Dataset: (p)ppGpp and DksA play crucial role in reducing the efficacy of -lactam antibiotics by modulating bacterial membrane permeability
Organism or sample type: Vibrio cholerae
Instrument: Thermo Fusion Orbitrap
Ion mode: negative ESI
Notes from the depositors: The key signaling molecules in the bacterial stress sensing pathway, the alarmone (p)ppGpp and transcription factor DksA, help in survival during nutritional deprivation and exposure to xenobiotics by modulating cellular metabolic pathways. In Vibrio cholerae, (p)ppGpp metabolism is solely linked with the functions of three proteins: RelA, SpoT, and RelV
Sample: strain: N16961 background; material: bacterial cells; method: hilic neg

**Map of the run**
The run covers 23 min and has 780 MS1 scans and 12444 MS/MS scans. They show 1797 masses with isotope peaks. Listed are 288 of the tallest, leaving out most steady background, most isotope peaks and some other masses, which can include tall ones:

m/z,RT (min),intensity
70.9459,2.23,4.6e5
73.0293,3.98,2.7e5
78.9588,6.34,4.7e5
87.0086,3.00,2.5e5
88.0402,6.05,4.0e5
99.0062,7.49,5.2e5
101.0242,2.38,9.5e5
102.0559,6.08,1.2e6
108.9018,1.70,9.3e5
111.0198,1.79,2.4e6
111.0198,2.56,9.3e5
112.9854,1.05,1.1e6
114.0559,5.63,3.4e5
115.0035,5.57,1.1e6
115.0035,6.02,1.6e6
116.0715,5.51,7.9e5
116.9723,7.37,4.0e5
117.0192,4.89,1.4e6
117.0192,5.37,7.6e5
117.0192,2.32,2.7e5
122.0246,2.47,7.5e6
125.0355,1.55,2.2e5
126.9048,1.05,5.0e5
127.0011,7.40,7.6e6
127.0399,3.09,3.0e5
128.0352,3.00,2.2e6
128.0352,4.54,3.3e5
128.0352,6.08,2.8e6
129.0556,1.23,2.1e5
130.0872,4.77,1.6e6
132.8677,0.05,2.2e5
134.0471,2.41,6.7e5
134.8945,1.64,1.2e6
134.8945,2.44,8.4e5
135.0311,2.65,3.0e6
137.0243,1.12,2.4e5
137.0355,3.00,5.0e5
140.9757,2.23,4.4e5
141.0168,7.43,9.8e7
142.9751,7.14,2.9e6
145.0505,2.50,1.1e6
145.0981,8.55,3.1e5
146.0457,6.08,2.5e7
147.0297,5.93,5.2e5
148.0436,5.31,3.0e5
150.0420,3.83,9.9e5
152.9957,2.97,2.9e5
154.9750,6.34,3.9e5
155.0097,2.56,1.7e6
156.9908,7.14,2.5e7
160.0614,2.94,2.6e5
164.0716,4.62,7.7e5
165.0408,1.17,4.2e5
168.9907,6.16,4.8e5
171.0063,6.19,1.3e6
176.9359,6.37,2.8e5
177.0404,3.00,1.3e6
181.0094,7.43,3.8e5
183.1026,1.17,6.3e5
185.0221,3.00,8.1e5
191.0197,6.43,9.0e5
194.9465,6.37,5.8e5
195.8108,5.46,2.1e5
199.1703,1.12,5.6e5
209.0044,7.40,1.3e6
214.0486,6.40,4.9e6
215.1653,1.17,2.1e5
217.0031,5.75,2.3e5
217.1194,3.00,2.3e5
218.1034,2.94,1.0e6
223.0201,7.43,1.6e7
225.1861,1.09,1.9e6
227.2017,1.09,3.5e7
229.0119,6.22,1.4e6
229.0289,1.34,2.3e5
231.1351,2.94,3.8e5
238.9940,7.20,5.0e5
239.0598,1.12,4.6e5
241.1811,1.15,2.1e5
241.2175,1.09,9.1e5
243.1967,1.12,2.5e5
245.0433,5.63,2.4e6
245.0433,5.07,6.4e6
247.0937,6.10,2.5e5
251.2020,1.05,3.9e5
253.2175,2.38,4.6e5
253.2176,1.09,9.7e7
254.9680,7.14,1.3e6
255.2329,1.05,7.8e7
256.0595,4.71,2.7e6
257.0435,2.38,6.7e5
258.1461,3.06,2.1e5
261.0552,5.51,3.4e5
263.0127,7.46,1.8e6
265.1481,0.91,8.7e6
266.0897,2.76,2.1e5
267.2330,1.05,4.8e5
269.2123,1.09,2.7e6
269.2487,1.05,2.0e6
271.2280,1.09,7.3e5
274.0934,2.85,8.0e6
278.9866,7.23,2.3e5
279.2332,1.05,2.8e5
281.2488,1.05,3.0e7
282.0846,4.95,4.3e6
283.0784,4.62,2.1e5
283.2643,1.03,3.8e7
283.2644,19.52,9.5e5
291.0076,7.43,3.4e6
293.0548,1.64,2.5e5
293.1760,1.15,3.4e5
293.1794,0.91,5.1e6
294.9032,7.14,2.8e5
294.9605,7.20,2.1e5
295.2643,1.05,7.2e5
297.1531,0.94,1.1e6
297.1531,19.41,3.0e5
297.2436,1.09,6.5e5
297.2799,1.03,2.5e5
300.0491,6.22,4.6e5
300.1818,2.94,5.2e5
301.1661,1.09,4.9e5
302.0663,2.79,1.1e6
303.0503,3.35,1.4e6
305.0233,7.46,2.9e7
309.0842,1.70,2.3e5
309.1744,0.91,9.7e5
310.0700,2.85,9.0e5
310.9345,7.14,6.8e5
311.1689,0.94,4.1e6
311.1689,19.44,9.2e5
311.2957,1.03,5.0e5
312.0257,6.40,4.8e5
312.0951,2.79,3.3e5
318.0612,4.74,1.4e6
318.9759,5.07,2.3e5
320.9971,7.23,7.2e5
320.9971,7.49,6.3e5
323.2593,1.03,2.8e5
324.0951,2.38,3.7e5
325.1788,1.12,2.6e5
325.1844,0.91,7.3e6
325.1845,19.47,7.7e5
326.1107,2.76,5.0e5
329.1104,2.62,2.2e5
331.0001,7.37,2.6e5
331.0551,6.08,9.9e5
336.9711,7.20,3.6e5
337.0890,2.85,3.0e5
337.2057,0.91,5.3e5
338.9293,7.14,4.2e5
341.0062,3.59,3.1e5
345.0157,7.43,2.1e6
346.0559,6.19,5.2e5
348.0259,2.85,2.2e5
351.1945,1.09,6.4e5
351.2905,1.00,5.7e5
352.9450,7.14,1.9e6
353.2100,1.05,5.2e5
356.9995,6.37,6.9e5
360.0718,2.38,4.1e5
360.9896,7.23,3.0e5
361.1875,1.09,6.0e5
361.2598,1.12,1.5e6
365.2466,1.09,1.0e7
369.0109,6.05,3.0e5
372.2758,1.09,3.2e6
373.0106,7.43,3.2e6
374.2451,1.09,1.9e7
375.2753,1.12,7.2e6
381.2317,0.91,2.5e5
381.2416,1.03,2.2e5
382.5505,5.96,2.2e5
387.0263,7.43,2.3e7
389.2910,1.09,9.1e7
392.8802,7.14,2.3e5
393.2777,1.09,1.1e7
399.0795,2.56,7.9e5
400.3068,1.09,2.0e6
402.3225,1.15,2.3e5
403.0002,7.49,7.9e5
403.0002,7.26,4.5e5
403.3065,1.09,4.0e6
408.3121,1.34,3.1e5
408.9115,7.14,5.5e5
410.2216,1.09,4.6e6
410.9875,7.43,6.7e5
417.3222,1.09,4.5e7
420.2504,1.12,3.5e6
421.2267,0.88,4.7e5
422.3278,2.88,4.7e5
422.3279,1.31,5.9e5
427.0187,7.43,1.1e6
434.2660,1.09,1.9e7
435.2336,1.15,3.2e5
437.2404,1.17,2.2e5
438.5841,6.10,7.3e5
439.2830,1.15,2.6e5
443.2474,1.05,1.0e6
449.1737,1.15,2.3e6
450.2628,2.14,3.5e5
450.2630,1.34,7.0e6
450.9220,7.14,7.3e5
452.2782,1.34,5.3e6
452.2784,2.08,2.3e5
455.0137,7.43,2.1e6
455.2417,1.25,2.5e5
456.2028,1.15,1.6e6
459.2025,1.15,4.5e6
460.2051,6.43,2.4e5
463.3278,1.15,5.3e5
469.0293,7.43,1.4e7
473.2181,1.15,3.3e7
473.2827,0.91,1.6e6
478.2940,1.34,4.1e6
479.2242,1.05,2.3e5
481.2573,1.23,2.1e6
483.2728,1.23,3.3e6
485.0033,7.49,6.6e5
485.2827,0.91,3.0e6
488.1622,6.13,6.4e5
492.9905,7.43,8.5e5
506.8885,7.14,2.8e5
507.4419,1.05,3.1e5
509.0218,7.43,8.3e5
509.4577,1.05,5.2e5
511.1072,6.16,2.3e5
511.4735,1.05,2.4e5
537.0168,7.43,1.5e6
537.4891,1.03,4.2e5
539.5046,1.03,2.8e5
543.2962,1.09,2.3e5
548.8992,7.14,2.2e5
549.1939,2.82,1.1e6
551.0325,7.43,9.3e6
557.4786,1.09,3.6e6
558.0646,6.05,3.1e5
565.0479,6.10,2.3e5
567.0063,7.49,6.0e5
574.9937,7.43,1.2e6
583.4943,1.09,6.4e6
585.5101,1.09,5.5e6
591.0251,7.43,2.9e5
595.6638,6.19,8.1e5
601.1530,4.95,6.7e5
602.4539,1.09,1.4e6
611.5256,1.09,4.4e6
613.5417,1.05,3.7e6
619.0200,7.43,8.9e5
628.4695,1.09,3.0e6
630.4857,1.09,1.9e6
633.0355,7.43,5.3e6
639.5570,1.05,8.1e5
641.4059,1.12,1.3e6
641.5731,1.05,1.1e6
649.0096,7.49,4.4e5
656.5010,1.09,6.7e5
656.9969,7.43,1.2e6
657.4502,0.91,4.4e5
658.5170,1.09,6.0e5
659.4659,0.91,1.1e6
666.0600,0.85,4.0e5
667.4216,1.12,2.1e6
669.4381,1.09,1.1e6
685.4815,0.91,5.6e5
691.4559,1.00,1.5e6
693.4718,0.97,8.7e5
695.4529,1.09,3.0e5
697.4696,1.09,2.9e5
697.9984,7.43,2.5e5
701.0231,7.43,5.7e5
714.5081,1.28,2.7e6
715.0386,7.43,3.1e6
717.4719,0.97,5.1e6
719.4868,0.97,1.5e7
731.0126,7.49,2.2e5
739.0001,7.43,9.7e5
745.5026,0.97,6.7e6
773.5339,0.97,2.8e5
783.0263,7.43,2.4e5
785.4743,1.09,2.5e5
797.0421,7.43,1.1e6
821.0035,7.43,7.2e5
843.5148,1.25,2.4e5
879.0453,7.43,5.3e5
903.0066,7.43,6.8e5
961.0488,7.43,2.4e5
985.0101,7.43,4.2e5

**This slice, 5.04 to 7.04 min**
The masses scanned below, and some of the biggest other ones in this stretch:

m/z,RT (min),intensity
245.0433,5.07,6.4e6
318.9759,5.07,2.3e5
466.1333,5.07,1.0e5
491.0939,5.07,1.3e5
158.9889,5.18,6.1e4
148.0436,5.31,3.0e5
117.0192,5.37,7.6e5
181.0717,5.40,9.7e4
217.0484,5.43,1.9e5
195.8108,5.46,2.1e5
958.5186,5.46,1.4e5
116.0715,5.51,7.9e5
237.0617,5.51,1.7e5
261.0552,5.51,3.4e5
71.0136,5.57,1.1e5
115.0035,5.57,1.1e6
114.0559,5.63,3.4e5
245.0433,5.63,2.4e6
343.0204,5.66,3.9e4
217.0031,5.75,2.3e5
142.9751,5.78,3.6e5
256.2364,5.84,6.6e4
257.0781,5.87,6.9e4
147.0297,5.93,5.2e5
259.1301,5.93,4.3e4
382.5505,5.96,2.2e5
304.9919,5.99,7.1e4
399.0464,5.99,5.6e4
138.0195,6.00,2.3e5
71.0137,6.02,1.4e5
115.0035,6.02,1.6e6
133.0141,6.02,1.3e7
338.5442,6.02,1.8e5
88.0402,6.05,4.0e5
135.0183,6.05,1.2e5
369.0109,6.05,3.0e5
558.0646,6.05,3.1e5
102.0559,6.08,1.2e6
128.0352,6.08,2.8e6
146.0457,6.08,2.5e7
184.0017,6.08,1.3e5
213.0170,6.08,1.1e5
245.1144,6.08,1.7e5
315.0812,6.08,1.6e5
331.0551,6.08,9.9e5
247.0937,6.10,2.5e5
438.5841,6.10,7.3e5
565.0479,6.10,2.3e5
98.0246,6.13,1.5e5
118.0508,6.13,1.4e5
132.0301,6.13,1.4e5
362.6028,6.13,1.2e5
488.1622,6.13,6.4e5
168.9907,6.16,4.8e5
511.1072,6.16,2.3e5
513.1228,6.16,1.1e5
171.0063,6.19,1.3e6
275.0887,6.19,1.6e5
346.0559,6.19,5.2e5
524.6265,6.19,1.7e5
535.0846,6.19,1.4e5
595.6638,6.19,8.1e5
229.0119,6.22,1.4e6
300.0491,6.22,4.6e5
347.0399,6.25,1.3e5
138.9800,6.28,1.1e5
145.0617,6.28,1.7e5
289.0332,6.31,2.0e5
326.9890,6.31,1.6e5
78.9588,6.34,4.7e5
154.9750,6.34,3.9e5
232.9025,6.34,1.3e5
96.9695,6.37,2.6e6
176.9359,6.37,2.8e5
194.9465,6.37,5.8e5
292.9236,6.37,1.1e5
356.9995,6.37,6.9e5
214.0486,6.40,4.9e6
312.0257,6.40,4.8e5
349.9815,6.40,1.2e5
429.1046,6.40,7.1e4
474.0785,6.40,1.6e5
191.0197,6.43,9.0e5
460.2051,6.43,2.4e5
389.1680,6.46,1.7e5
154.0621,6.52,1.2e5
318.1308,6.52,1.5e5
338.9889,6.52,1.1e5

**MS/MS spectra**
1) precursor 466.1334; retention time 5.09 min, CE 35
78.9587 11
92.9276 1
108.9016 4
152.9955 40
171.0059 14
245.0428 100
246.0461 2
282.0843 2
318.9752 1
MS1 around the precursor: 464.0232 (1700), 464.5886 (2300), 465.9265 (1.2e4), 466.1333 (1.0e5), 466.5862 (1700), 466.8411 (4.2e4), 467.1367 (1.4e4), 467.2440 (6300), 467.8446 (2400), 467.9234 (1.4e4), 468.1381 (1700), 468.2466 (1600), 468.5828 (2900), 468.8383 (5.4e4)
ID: Formula only (level 4): ion C14H29NO14P-; adduct uncertain.
Annotated peaks:
m/z 245.0428 C6H14O8P-
m/z 171.0059 C3H8O6P-
m/z 152.9955 C3H6O5P-
m/z 78.9587 O3P-

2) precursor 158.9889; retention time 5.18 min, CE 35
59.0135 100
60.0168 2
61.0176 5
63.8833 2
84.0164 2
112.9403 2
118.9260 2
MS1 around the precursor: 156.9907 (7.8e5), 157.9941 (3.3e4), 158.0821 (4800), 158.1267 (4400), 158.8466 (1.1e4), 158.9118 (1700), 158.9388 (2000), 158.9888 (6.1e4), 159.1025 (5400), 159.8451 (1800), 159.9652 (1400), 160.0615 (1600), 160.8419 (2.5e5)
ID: Tentative formulas, best first: C3H8ClO3S- 0.10. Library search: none.

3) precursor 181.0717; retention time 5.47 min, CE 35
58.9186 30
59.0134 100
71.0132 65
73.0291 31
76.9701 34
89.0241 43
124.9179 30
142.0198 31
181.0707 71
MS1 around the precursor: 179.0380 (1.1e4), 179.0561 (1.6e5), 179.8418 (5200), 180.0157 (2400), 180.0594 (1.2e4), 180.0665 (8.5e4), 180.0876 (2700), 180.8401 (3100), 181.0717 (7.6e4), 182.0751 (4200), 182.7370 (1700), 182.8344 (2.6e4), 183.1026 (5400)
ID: Likely formula C6H14O6 ([M-H]-, ion C6H13O6-). (p = 0.99). Class: Organooxygen compounds.
Possible structures for C6H14O6 [M-H]- (probability):
Mannitol, OCC(O)C(O)C(O)C(O)CO 0.48
hexane-1,1,2,4,5,6-hexol, OCC(O)C(O)CC(O)C(O)O 0.05
3-(hydroxymethyl)pentane-1,2,3,4,5-pentol, OCC(O)C(O)(CO)C(O)CO 0.04
not listed 0.43
Annotated peaks:
m/z 181.0707 precursor
m/z 89.0241 C3H5O3- (C3H8O3 lost)
m/z 73.0291 C3H5O2- (C3H8O4 lost)
m/z 71.0132 C3H3O2-
m/z 59.0134 C2H3O2- (C4H10O4 lost)

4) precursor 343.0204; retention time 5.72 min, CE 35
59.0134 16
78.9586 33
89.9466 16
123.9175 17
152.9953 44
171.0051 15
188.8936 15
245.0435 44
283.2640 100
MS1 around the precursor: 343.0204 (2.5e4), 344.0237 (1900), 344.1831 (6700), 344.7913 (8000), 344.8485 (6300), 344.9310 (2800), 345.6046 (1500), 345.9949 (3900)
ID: Neutral losses: H3PO4 to 245.0435. Formula: undetermined. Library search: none.

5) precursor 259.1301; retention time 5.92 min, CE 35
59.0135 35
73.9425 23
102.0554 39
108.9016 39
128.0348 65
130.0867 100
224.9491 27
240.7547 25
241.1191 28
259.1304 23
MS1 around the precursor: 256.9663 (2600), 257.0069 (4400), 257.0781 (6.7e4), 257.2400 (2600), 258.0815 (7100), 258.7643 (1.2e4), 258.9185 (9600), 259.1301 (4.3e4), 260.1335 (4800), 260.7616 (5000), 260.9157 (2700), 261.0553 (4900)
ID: Likely formula C11H20N2O5 ([M-H]-, ion C11H19N2O5-). (p = 0.97). Class: Carboxylic acids and derivatives.
Annotated peaks:
m/z 259.1304 precursor
m/z 241.1191 C11H17N2O4- (H2O lost)
m/z 130.0867 C6H12NO2- (C5H7NO3 lost)
m/z 128.0348 C5H6NO3- (C6H13NO2 lost)
m/z 102.0554 C4H8NO2- (C7H11NO3 lost)
m/z 59.0135 C2H3O2-

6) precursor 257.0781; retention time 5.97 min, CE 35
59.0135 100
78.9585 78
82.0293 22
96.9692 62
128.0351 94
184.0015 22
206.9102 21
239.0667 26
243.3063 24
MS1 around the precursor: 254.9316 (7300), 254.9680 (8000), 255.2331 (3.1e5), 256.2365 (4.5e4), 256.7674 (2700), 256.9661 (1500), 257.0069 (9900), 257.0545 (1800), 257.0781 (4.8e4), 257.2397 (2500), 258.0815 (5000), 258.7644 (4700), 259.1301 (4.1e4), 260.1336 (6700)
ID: Ion formula C10H13N2O6-; adduct and structure open. (p = 0.98). Class: Carboxylic acids and derivatives. A better scan would help confirm this.
Annotated peaks:
m/z 239.0667 C10H11N2O5- (H2O lost)
m/z 184.0015 C7H4O6-•
m/z 128.0351 C5H6NO3- (C5H7NO3 lost)
m/z 82.0293 C4H4NO- (C6H9NO5 lost)
m/z 59.0135 C2H3O2- (C8H10N2O4 lost)

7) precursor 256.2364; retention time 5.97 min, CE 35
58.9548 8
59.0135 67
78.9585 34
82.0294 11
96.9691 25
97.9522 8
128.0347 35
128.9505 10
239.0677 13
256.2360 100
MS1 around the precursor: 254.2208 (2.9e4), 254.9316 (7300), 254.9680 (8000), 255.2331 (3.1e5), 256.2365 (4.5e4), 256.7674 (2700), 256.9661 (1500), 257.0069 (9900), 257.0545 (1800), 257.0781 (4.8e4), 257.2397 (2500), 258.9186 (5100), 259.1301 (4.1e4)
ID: Ion formula C16H31O2-; adduct and structure open. What was isolated is the M+1 isotope of that ion.

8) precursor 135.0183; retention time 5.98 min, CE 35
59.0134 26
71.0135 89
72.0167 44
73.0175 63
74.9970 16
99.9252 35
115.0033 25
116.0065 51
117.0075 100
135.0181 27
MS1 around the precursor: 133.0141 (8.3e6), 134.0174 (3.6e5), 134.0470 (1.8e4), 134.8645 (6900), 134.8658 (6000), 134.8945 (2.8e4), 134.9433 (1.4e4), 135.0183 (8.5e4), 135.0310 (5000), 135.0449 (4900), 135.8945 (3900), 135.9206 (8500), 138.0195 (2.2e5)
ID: Neutral losses: H2O to 117.0075, C2H4O2 to 74.9970. Formula: undetermined. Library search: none.

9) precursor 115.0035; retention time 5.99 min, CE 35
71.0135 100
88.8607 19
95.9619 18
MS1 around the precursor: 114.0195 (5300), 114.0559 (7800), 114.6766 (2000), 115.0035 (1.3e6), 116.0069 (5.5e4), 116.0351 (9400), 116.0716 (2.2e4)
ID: Likely formula C4H4O4 ([M-H]-, ion C4H3O4-). (p = 0.84).
Possible structures for C4H4O4 [M-H]- (probability):
Fumaric acid, O=C(O)C=CC(=O)O 0.26
not listed 0.74
Annotated peaks:
m/z 71.0135 C3H3O2- (CO2 lost)

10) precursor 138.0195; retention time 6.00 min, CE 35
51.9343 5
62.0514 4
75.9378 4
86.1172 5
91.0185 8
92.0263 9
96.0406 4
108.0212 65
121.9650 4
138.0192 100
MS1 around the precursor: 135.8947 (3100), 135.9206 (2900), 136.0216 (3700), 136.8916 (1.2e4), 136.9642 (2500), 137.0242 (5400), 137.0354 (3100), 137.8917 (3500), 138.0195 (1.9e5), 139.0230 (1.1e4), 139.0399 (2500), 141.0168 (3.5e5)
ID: Likely formula C6H5NO3 ([M-H]-, ion C6H4NO3-).

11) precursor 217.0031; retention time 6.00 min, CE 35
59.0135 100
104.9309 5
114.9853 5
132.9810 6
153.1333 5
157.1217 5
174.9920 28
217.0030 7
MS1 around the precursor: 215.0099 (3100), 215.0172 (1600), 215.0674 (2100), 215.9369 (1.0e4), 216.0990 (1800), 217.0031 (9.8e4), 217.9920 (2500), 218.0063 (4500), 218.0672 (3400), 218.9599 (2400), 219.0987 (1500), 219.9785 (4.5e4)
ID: Neutral losses: C2H2O to 174.9920. Tentative formulas, best first: C4H11O6P2- 0.26. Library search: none.

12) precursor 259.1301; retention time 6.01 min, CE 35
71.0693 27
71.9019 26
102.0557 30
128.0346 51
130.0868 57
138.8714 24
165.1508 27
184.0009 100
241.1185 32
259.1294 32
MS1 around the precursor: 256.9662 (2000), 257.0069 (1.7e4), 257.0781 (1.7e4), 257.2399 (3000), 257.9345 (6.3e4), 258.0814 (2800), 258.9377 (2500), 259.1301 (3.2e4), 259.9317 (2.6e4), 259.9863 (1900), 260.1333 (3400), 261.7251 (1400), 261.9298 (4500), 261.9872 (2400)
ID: Tentative composition C11H19N2O5-. Some main peaks are unassigned, so the spectrum may be mixed.

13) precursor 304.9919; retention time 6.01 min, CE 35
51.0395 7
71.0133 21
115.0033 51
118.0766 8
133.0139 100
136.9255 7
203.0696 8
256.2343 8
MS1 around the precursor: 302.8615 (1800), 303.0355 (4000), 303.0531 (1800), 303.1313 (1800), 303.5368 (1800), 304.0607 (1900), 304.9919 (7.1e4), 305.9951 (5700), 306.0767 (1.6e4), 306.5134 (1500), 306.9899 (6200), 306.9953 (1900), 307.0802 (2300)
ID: Tentative formulas, best first: C6H10O12P- 0.71. If right, neutral C6H11O12P, [M-H]-. Assuming C6H10O12P-: assigned product ions: 133.0139 C4H5O5-, 115.0033 C4H3O4-, 71.0133 C3H3O2-. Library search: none.

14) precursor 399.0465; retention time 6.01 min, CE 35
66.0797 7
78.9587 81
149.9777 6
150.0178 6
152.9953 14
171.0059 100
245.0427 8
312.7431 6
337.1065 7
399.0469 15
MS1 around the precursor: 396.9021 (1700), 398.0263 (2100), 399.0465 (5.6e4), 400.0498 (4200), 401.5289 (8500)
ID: [M-H]- of C9H22O13P2; best candidate, uncertain: bis(glycerophospho)glycerol, O=P(O)(OCC(O)CO)OCC(O)COP(=O)(O)OCC(O)CO. (p = 0.65).
Possible structures for C9H22O13P2 [M-H]- (probability):
bis(glycerophospho)glycerol, O=P(O)(OCC(O)CO)OCC(O)COP(=O)(O)OCC(O)CO 0.65
O=P(O)(OCC(O)CO)OP(=O)(OCC(O)CO)OCC(O)CO 0.06
not listed 0.29
Annotated peaks:
m/z 399.0469 precursor
m/z 245.0427 C6H14O8P- (C3H7O5P lost)
m/z 171.0059 C3H8O6P-
m/z 152.9953 C3H6O5P-
m/z 78.9587 O3P-

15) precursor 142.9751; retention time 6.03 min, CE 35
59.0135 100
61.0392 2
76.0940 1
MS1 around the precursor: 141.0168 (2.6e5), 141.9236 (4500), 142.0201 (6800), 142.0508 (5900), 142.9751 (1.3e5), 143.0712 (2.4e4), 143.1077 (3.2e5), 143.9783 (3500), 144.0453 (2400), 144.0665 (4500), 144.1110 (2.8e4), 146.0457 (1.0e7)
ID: Tentative composition C2H4ClO5-. This ion alone may not settle the call. (p = 0.73) The spectrum may be mixed.

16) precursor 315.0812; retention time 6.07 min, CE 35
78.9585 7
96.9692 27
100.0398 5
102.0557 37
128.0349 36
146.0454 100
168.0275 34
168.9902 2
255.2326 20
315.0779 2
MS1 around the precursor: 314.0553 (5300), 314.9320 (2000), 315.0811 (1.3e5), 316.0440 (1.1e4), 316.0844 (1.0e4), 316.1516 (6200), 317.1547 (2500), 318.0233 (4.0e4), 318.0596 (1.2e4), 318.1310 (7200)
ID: Ion formula C10H16N2NaO8-; adduct and structure open. (p = 0.97). Class: Carboxylic acids and derivatives. This ion alone may not settle the call.
Annotated peaks:
m/z 315.0779 precursor
m/z 168.0275 C5H7NNaO4- (C5H9NO4 lost)
m/z 146.0454 C5H8NO4- (C5H8NNaO4 lost)
m/z 128.0349 C5H6NO3- (C5H10NNaO5 lost)
m/z 102.0557 C4H8NO2-
m/z 100.0398 C4H6NO2-

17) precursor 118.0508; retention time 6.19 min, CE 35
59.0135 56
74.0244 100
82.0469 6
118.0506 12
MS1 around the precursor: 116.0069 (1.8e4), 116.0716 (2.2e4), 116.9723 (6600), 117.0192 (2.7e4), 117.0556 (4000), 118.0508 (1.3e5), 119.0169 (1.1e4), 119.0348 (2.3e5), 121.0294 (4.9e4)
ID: Ion formula C4H8NO3-; adduct and structure open. (p = 0.99).
Annotated peaks:
m/z 118.0506 precursor
m/z 74.0244 C2H4NO2- (C2H4O lost)
m/z 59.0135 C2H3O2- (C2H5NO lost)

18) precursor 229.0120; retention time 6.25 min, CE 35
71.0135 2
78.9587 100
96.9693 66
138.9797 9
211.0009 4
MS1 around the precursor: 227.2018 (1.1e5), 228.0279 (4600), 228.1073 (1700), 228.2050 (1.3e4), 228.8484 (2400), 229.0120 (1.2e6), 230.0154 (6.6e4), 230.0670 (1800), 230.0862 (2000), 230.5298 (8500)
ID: Ion formula C5H10O8P-; adduct and structure open. (p = 1.00).
Annotated peaks:
m/z 138.9797 C2H4O5P- (C3H6O3 lost)
m/z 96.9693 H2O4P- (C5H8O4 lost)
m/z 78.9587 O3P- (C5H10O5 lost)

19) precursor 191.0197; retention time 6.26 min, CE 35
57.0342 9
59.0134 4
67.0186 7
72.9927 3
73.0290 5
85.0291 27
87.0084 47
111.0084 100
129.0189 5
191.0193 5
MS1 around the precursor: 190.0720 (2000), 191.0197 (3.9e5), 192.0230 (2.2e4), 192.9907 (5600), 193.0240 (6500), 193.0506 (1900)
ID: C6H8O7, seen as [M-H]-. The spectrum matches Citric acid, O=C(O)CC(O)(CC(=O)O)C(=O)O (MSI level 2). Belongs to Carboxylic acids and derivatives.
Annotated peaks:
m/z 191.0193 precursor
m/z 129.0189 C5H5O4- (CH2O3 lost)
m/z 111.0084 C5H3O3- (CH4O4 lost)
m/z 87.0084 C3H3O3- (C3H4O4 lost)
m/z 85.0291 C4H5O2- (C2H2O5 lost)
m/z 67.0186 C4H3O- (C2H4O6 lost)
m/z 59.0134 C2H3O2- acetate or sugar cross-ring ion
m/z 57.0342 C3H5O- (C3H2O6 lost)

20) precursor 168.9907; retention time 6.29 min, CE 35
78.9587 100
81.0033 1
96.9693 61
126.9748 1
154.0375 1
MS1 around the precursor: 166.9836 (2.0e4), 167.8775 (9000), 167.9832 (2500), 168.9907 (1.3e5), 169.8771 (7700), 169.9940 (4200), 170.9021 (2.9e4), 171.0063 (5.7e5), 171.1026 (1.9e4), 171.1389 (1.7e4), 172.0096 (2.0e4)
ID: Ion formula C3H6O6P-; adduct and structure open. (p = 1.00).
Annotated peaks:
m/z 96.9693 H2O4P- (C3H4O2 lost)
m/z 78.9587 O3P- (C3H6O3 lost)

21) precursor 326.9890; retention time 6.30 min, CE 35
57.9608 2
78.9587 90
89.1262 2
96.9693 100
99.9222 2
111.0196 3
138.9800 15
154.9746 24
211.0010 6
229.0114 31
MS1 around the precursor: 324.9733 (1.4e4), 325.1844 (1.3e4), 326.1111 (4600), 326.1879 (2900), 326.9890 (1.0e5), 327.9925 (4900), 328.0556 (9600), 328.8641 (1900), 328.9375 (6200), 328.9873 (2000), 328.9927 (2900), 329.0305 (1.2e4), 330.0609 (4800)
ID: Ion formula C5H13O12P2-; adduct and structure open. (p = 0.99).
Annotated peaks:
m/z 229.0114 C5H10O8P- (H3PO4 lost)
m/z 154.9746 C2H4O6P- (C3H9O6P lost)
m/z 138.9800 C2H4O5P- (C3H9O7P lost)
m/z 96.9693 H2O4P-
m/z 78.9587 O3P-

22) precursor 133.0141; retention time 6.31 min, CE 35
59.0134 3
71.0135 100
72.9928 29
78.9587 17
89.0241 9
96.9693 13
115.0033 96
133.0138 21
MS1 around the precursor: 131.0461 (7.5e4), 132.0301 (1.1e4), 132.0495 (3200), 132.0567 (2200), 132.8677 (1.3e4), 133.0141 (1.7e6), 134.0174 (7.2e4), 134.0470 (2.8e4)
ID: Ion formula C4H5O5-; adduct and structure open. (p = 1.00).
Annotated peaks:
m/z 133.0138 precursor
m/z 115.0033 C4H3O4- (H2O lost)
m/z 89.0241 C3H5O3- (CO2 lost)
m/z 72.9928 C2HO3- (C2H4O2 lost)
m/z 71.0135 C3H3O2- (CH2O3 lost)

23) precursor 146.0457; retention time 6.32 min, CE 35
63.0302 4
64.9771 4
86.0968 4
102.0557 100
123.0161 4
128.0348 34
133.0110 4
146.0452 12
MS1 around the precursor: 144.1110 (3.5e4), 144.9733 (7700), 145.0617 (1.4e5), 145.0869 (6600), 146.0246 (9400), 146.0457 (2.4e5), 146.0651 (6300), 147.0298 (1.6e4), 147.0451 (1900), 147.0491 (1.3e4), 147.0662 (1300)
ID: [M-H]- of C5H9NO4: glutamic acid, NC(CCC(=O)O)C(=O)O. (p = 0.93). Class: Carboxylic acids and derivatives.
Possible structures for C5H9NO4 [M-H]- (probability):
glutamic acid, NC(CCC(=O)O)C(=O)O 0.93
not listed 0.07
Annotated peaks:
m/z 146.0452 precursor
m/z 128.0348 C5H6NO3- (H2O lost)
m/z 102.0557 C4H8NO2- (CO2 lost)

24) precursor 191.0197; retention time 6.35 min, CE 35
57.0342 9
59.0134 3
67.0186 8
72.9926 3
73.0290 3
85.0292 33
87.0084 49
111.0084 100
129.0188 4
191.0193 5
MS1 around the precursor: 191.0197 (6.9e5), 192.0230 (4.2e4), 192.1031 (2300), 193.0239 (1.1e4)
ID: C6H8O7, seen as [M-H]-. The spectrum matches Citric acid, O=C(O)CC(O)(CC(=O)O)C(=O)O (MSI level 2). Stereochemistry is not determined. Compound class: Carboxylic acids and derivatives.
Annotated peaks:
m/z 191.0193 precursor
m/z 129.0188 C5H5O4- (CH2O3 lost)
m/z 111.0084 C5H3O3- (CH4O4 lost)
m/z 87.0084 C3H3O3- (C3H4O4 lost)
m/z 85.0292 C4H5O2- (C2H2O5 lost)
m/z 67.0186 C4H3O- (C2H4O6 lost)
m/z 59.0134 C2H3O2- acetate or sugar cross-ring ion
m/z 57.0342 C3H5O- (C3H2O6 lost)

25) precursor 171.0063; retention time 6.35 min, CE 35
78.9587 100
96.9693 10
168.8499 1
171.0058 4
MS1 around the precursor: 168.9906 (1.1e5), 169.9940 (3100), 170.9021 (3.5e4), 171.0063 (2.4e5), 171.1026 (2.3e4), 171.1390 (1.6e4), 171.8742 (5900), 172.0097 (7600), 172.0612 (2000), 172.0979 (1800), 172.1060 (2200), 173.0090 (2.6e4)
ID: Likely formula C3H9O6P ([M-H]-, ion C3H8O6P-). (p = 0.92).
Possible structures for C3H9O6P [M-H]- (probability):
Glycerol 3-phosphate, O=P(O)(O)OCC(O)CO 0.26
1,1-dihydroxypropan-2-yl dihydrogen phosphate, CC(OP(=O)(O)O)C(O)O 0.17
Glycerol 2-phosphate, O=P(O)(O)OC(CO)CO 0.14
not listed 0.43
Annotated peaks:
m/z 171.0058 precursor
m/z 96.9693 H2O4P- (C3H6O2 lost)
m/z 78.9587 O3P- (C3H8O3 lost)

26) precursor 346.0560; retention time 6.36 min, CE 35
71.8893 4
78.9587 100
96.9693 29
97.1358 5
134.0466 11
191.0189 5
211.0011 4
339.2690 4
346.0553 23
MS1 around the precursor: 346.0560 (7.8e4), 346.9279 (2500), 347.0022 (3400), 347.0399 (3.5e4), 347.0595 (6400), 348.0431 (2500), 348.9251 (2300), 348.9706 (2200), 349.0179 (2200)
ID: Ion formula C10H13N5O7P-; adduct and structure open. (p = 1.00). Class: Purine nucleotides.
Annotated peaks:
m/z 346.0553 precursor
m/z 134.0466 C5H4N5-
m/z 96.9693 H2O4P-
m/z 78.9587 O3P-

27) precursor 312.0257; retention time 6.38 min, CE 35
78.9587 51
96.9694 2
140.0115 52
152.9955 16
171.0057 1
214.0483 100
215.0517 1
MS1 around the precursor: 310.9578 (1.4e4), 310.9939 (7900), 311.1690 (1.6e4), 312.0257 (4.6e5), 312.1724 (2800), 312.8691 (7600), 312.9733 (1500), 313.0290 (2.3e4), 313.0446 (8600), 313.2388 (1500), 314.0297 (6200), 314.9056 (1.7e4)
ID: Precursor ion composition C5H16NO10P2-; no structure assigned.
Annotated peaks:
m/z 214.0483 C5H13NO6P- (H3PO4 lost)
m/z 152.9955 C3H6O5P-
m/z 140.0115 C2H7NO4P- (C3H9O6P lost)
m/z 78.9587 O3P-

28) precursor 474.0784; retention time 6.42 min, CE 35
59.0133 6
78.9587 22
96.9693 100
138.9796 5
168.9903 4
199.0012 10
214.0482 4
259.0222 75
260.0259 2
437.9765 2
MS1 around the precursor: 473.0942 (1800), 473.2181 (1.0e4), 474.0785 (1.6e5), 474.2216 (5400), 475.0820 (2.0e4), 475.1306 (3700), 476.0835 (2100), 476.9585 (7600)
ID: Level 4: C11H26NO15P2-.
Annotated peaks:
m/z 259.0222 C6H12O9P-
m/z 214.0482 C5H13NO6P-
m/z 199.0012 C4H8O7P-
m/z 138.9796 C2H4O5P-
m/z 96.9693 H2O4P-
m/z 78.9587 O3P-
m/z 59.0133 C2H3O2-

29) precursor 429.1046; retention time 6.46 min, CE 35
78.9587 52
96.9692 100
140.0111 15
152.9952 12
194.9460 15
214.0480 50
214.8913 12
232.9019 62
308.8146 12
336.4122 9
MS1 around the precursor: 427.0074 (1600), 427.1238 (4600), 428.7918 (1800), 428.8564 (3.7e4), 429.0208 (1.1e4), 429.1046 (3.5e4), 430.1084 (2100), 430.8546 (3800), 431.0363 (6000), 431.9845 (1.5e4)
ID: Ion formula C10H27N2O12P2-; adduct and structure open. (p = 0.98). Class: Glycerophospholipids. This ion alone may not settle the call.
Annotated peaks:
m/z 214.0480 C5H13NO6P-
m/z 152.9952 C3H6O5P-
m/z 140.0111 C2H7NO4P-
m/z 96.9692 H2O4P-
m/z 78.9587 O3P-

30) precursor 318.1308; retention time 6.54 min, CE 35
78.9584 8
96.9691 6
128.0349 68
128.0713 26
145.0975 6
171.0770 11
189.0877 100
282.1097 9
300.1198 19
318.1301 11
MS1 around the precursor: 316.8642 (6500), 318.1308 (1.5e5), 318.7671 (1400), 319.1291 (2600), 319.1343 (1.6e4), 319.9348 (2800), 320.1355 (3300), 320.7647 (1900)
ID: Ion formula C12H20N3O7-; adduct and structure open. (p = 1.00). Class: Carboxylic acids and derivatives.
Annotated peaks:
m/z 318.1301 precursor
m/z 300.1198 C12H18N3O6- (H2O lost)
m/z 189.0877 C7H13N2O4- (C5H7NO3 lost)
m/z 171.0770 C7H11N2O3- (C5H9NO4 lost)
m/z 145.0975 C6H13N2O2- (C6H7NO5 lost)
m/z 128.0713 C6H10NO2- (C6H10N2O5 lost)
m/z 128.0349 C5H6NO3- (C7H14N2O4 lost)

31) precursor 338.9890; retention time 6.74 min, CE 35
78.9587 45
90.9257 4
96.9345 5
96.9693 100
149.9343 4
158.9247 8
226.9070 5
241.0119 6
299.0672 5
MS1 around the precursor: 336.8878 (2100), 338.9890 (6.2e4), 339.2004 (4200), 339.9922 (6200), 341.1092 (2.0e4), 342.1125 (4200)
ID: Likely formula C6H14O12P2 ([M-H]-, ion C6H13O12P2-). (p = 0.98). Class: Organooxygen compounds.
Annotated peaks:
m/z 241.0119 C6H10O8P- (H3PO4 lost)
m/z 96.9693 H2O4P-
m/z 78.9587 O3P-

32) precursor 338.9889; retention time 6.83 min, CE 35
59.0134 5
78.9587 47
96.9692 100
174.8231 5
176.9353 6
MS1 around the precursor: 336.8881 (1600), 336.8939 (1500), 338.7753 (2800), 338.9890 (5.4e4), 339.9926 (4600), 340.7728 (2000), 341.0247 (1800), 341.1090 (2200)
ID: Likely formula C6H14O12P2 ([M-H]-, ion C6H13O12P2-). (p = 0.98). Class: Organooxygen compounds.
Annotated peaks:
m/z 96.9692 H2O4P-
m/z 78.9587 O3P-
m/z 59.0134 C2H3O2-

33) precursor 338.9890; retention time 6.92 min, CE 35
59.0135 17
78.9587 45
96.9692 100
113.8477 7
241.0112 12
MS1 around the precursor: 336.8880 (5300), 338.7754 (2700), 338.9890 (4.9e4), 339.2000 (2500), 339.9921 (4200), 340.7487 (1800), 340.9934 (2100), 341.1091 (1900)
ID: Likely formula C6H14O12P2 ([M-H]-, ion C6H13O12P2-). (p = 0.97). Class: Organooxygen compounds.
Annotated peaks:
m/z 241.0112 C6H10O8P- (H3PO4 lost)
m/z 96.9692 H2O4P-
m/z 78.9587 O3P-
m/z 59.0135 C2H3O2-

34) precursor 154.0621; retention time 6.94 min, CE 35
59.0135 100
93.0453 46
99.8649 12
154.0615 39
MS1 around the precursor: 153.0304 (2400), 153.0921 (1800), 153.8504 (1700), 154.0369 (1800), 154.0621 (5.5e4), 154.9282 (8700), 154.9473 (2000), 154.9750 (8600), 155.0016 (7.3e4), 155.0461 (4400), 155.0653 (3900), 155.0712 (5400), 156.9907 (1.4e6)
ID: Likely formula C6H9N3O2 ([M-H]-, ion C6H8N3O2-). (p = 0.98).
Possible structures for C6H9N3O2 [M-H]- (probability):
histidine, NC(Cc1c[nH]cn1)C(=O)O 0.13
not listed 0.87
Annotated peaks:
m/z 154.0615 precursor
m/z 93.0453 C5H5N2- (CH3NO2 lost)
m/z 59.0135 C2H3O2- (C4H5N3 lost)

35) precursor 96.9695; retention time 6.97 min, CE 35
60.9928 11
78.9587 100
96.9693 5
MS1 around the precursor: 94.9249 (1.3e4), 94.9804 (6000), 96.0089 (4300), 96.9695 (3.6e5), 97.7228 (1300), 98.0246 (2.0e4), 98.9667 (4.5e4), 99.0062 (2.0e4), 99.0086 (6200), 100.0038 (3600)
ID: Ion formula H2O4P-; adduct and structure open. Possibly formed in the source. (p = 0.96).
Annotated peaks:
m/z 96.9693 precursor
m/z 78.9587 O3P- (H2O lost)

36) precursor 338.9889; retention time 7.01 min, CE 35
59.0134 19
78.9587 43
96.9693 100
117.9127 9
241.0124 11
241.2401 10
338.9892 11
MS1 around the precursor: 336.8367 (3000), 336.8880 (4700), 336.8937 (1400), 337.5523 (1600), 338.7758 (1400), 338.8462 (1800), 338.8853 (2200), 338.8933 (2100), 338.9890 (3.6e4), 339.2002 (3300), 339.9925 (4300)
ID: Likely formula C6H14O12P2 ([M-H]-, ion C6H13O12P2-). (p = 0.96). Class: Organooxygen compounds.
Annotated peaks:
m/z 338.9892 precursor
m/z 96.9693 H2O4P-
m/z 78.9587 O3P-
m/z 59.0134 C2H3O2-

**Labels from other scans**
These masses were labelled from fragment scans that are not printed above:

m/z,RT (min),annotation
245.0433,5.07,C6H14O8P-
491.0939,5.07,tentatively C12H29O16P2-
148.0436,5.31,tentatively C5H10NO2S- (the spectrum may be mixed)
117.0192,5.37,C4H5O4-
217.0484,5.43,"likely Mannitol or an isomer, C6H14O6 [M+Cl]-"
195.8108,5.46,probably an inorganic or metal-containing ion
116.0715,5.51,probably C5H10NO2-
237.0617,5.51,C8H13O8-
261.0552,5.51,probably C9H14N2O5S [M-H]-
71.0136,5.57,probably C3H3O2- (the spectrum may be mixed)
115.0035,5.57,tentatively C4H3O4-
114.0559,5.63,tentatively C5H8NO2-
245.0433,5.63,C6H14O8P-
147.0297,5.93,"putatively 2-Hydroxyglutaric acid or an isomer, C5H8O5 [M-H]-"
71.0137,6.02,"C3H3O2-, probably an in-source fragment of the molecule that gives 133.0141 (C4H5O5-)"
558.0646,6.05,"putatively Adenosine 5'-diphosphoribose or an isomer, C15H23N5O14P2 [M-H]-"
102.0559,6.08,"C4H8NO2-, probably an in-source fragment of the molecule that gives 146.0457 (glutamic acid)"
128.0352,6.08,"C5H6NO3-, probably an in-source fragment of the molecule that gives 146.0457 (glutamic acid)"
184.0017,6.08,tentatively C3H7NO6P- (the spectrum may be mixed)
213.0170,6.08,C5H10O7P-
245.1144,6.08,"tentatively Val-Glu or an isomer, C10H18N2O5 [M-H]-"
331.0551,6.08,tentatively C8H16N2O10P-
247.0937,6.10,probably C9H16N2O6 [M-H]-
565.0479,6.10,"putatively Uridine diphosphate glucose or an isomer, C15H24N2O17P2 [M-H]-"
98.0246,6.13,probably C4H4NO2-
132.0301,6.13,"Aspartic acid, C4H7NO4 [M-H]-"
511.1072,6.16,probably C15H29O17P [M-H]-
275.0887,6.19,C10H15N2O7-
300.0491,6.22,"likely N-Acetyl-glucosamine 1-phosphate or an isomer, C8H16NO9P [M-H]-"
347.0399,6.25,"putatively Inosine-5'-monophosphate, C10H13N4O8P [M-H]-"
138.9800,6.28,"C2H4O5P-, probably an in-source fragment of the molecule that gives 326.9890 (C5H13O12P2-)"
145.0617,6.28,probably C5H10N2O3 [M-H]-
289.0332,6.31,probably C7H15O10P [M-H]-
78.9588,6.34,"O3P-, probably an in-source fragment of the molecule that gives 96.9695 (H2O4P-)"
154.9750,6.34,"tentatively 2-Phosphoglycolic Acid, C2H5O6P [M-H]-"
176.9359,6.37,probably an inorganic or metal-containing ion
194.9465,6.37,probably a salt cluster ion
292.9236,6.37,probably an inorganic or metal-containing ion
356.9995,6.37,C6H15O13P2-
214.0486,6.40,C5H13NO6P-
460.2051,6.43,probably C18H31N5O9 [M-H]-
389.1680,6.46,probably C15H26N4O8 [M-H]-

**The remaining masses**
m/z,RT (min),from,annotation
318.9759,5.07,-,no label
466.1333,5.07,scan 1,C14H29NO14P-
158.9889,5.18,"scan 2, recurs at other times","no label (perhaps background, or a peak's tail)"
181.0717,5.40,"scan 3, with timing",probably [M-H]- of the molecule that gives 217.0484 (likely Mannitol or an isomer)
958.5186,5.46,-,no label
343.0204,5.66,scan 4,no label
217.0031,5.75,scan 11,no label
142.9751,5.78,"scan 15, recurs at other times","tentatively C2H4ClO5- (the spectrum may be mixed) (perhaps background, or a peak's tail)"
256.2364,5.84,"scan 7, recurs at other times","perhaps an isotope peak of C16H31O2- (perhaps background, or a peak's tail)"
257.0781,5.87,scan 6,probably C10H13N2O6-
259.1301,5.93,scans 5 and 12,probably C11H20N2O5 [M-H]-
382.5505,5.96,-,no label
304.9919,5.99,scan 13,no label
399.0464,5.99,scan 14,"tentatively bis(glycerophospho)glycerol, C9H22O13P2 [M-H]-"
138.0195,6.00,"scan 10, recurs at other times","probably C6H5NO3 [M-H]- (perhaps background, or a peak's tail)"
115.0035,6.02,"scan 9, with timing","C4H3O4-, probably an in-source fragment of the molecule that gives 133.0141 (C4H5O5-)"
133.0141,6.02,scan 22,C4H5O5-
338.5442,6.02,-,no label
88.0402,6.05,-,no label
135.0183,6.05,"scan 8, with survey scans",probably an isotope peak of 133.0141
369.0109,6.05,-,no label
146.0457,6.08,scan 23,"glutamic acid, C5H9NO4 [M-H]-"
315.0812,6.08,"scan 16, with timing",probably [2M+Na-2H]- of the molecule that gives 146.0457 (glutamic acid)
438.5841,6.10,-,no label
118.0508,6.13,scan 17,C4H8NO3-
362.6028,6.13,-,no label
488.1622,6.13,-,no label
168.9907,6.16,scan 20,C3H6O6P-
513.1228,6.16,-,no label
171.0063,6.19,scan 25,probably C3H9O6P [M-H]-
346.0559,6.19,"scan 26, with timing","C10H13N5O7P-, though it may just be [M+HCOO]- of the molecule that gives 300.0491 (likely N-Acetyl-glucosamine 1-phosphate or an isomer)"
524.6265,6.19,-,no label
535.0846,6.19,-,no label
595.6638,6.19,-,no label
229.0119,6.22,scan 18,C5H10O8P-
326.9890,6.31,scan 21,C5H13O12P2-
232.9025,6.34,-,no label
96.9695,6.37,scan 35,probably H2O4P-
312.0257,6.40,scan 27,C5H16NO10P2-
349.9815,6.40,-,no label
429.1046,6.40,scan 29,probably C10H27N2O12P2-
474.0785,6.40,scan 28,C11H26NO15P2-
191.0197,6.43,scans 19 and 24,"putatively Citric acid, C6H8O7 [M-H]-"
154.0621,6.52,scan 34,probably C6H9N3O2 [M-H]-
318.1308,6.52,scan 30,C12H20N3O7-
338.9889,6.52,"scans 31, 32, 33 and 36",probably C6H14O12P2 [M-H]-

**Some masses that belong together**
- At 5.43 min, 2 masses probably come from one molecule, likely Mannitol or an isomer (C6H14O6): 217.0484 [M+Cl]- and 181.0717 [M-H]-.
- At 6.08 min, 4 masses probably come from one molecule, glutamic acid (C5H9NO4): 146.0457 [M-H]-, 315.0812 [2M+Na-2H]-, 102.0559 fragment and 128.0352 fragment.